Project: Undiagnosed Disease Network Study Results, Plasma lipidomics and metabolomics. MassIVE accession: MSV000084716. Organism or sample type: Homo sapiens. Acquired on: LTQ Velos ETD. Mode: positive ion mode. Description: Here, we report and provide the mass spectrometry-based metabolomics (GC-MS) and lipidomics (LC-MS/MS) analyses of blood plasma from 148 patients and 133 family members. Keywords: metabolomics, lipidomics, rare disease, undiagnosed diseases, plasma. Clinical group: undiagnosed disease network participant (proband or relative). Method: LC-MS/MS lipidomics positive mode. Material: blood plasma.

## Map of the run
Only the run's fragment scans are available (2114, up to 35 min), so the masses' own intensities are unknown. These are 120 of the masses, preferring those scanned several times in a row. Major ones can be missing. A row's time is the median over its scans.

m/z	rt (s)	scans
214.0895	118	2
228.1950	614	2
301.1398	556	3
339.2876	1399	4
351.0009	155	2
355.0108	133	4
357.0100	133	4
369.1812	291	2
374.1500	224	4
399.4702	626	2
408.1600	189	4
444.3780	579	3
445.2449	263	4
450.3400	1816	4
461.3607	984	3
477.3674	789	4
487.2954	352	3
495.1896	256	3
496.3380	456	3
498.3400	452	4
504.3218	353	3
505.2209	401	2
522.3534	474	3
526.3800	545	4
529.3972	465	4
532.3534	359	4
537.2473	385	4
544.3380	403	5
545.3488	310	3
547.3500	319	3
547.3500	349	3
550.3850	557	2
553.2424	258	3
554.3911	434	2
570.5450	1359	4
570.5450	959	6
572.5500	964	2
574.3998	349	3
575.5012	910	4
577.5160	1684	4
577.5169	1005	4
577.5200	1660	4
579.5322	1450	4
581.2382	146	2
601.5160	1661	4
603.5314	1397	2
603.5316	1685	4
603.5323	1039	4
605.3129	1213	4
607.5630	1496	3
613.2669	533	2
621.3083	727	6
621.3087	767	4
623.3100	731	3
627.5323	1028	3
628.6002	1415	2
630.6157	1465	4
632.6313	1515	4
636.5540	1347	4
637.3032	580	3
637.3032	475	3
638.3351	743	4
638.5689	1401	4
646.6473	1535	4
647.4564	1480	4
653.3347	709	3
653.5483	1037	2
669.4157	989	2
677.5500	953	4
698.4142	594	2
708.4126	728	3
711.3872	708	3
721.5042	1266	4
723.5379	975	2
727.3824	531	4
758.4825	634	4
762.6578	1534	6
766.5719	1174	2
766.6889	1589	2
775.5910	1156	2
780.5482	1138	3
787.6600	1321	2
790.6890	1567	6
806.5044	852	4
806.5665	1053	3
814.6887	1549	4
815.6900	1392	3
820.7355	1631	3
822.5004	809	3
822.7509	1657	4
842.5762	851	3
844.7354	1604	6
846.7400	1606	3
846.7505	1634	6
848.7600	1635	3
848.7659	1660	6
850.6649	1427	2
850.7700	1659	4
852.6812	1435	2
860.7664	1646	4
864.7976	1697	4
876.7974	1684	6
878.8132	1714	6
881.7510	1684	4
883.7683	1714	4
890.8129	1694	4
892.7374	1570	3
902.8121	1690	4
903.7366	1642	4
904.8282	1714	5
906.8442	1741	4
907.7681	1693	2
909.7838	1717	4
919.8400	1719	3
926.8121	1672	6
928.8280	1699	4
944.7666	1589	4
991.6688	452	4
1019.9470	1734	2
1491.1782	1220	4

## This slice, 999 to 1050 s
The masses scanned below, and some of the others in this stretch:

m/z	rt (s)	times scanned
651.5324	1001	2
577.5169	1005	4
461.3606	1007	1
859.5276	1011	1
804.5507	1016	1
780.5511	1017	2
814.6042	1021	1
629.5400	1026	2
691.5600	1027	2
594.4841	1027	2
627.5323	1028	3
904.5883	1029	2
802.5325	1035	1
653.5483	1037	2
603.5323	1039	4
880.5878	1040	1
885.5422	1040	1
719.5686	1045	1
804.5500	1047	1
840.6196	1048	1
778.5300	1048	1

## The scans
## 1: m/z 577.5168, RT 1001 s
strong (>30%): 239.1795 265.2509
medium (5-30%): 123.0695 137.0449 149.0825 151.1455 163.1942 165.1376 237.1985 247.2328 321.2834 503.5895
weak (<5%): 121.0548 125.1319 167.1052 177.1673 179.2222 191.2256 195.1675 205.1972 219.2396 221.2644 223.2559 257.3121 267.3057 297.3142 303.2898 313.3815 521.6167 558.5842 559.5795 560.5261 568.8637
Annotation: Best ion formula, uncertain: C37H69O4+.
Annotated peaks: m/z 265.2509 C18H33O+; m/z 239.1795 C18H23+

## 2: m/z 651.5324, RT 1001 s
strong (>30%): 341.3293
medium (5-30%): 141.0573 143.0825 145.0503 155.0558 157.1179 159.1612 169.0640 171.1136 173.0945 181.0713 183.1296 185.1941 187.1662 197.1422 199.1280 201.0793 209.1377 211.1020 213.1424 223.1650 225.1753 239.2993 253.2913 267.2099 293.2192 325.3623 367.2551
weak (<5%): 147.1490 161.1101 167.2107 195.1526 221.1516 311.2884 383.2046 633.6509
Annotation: The ion is C43H71O4+. This scan alone may not settle the call. Much of the strong signal is not assigned to this ion.

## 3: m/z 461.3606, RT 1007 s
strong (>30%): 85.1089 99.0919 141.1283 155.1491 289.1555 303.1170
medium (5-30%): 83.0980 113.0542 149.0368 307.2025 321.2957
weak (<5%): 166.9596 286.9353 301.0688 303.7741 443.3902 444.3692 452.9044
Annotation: Best ion formula, uncertain: C29H49O4+. This scan alone may not settle the call. Much of the strong signal is not assigned to this ion.

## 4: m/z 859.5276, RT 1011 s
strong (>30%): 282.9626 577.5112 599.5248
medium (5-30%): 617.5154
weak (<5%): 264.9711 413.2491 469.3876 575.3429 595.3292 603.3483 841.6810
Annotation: Ion C43H81NaO13P+, likely [M+Na]+ of C43H81O13P; structure open. Likely class: Glycerophospholipids. This scan alone may not settle the call.
Annotated peaks: m/z 599.5248 C36H71O6+

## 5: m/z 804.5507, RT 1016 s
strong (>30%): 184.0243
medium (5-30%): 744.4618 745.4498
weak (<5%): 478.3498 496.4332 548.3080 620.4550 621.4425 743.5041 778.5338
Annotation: Ion C46H79NO8P+, likely [M+H]+ of C46H78NO8P; structure open. Likely class: Glycerophospholipids. This scan alone may not settle the call.
Annotated peaks: m/z 184.0243 C7H6NO5+

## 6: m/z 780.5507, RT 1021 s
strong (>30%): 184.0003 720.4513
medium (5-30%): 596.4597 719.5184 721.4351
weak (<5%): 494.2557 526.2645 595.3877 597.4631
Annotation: Likely the lipid PC 36:5 (C44H78NO8P, [M+H]+). This scan alone may not settle the call.
Annotated peaks: m/z 184.0003 C3H7NO6P+

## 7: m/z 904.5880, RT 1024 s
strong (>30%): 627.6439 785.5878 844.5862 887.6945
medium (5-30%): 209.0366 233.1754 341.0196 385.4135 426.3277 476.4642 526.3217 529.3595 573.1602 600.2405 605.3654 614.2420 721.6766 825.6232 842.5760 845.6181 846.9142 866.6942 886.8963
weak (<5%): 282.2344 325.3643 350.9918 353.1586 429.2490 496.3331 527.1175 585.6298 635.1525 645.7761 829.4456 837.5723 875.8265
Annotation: Best ion formula, uncertain: C47H87NO13P+.

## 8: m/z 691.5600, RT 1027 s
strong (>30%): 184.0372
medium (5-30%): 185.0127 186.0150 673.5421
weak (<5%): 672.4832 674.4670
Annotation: Reads as inorganic or metal-containing ion. This scan alone may not settle the call.

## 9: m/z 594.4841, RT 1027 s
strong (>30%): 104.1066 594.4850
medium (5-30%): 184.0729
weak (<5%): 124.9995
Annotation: The ion is C32H69NO6P+. Likely class: Glycerophospholipids.
Annotated peaks: m/z 594.4850 precursor; m/z 184.0729 C5H15NO4P+; m/z 104.1066 C5H14NO+

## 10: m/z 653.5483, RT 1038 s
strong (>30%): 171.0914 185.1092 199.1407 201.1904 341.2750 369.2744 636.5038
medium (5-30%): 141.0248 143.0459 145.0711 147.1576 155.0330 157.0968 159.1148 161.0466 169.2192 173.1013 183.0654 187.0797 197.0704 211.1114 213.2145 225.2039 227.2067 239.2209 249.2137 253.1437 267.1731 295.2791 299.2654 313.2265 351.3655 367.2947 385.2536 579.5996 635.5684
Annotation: The ion is C43H73O4+. This scan alone may not settle the call. Much of the strong signal is not assigned to this ion.

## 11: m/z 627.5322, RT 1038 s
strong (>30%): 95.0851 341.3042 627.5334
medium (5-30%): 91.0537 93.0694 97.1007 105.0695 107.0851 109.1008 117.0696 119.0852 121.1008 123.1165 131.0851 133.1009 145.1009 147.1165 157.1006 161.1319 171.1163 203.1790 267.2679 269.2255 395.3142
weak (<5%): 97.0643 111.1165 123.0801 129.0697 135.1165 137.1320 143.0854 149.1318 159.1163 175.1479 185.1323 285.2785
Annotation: Best ion formula, uncertain: C41H71O4+.
Annotated peaks: m/z 627.5334 precursor; m/z 395.3142 C24H43O4+; m/z 341.3042 C21H41O3+; m/z 269.2255 C20H29+; m/z 267.2679 C18H35O+; m/z 203.1790 C15H23+; m/z 171.1163 C13H15+; m/z 161.1319 C12H17+; m/z 157.1006 C12H13+; m/z 147.1165 C11H15+; m/z 145.1009 C11H13+; m/z 137.1320 C10H17+; m/z 135.1165 C10H15+; m/z 133.1009 C10H13+; m/z 131.0851 C10H11+; m/z 123.1165 C9H15+; m/z 121.1008 C9H13+; m/z 119.0852 C9H11+; m/z 117.0696 C9H9+; m/z 111.1165 C8H15+; m/z 109.1008 C8H13+; m/z 107.0851 C8H11+; m/z 105.0695 C8H9+; m/z 97.1007 C7H13+; m/z 95.0851 C7H11+; m/z 93.0694 C7H9+; m/z 91.0537 C7H7+

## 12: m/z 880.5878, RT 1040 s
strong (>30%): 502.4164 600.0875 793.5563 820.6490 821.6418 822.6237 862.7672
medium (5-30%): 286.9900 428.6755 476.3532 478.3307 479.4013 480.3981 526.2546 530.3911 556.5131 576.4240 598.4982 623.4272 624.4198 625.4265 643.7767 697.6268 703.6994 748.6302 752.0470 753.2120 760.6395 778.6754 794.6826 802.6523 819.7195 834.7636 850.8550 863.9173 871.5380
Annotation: Best ion formula, uncertain: C45H87NO13P+. This scan alone may not settle the call. Much of the strong signal is not assigned to this ion.

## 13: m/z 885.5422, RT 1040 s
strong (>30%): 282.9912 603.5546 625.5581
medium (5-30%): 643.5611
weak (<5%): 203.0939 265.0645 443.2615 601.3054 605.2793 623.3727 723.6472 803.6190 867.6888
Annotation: Best ion formula, uncertain: C45H83NaO13P+. This scan alone may not settle the call.
Annotated peaks: m/z 643.5611 C40H76NaO4+; m/z 603.5546 C36H75O6+

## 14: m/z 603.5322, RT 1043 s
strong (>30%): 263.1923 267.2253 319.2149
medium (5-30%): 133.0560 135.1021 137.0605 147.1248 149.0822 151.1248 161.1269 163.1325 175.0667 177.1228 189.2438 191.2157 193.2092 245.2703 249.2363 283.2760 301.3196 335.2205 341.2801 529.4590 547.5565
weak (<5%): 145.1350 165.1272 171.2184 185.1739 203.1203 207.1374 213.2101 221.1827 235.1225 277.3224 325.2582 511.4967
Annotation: Best ion formula, uncertain: C39H71O4+.

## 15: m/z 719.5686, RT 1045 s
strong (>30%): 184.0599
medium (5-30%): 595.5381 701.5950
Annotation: Best ion formula, uncertain: C39H80N2O7P+. This scan alone may not settle the call.
Annotated peaks: m/z 595.5381 C36H71N2O4+ loss of C3H9O3P; m/z 184.0599 C8H10NO4+

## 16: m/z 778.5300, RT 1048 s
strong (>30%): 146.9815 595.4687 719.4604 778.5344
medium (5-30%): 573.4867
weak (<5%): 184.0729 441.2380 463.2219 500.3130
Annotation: Best ion formula, uncertain: C42H78NNaO8P+. Likely class: Glycerophospholipids.
Annotated peaks: m/z 778.5344 precursor; m/z 719.4604 C39H69NaO8P+ loss of C3H9N; m/z 573.4867 C37H65O4+; m/z 146.9815 C2H5NaO4P+

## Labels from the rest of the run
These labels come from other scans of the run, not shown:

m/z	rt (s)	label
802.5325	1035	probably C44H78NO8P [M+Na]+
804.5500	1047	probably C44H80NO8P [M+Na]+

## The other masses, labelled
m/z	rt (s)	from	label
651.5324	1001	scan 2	probably C43H71O4+ (the spectrum may be mixed)
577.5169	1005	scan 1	tentatively C37H69O4+
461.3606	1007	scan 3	tentatively C29H49O4+ (the spectrum may be mixed)
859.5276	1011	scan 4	probably C43H81O13P [M+Na]+
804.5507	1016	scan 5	probably C46H78NO8P [M+H]+
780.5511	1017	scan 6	likely PC 36:5, C44H78NO8P [M+H]+
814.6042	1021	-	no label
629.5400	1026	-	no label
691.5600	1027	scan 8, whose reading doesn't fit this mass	no label
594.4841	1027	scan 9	C32H69NO6P+
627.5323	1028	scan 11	tentatively C41H71O4+
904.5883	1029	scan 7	tentatively C47H87NO13P+
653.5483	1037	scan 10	probably C43H73O4+ (the spectrum may be mixed)
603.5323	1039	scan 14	tentatively C39H71O4+
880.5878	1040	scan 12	tentatively C45H87NO13P+ (the spectrum may be mixed)
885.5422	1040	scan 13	tentatively C45H83NaO13P+
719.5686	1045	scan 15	tentatively C39H80N2O7P+
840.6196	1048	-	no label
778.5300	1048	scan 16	tentatively C42H78NNaO8P+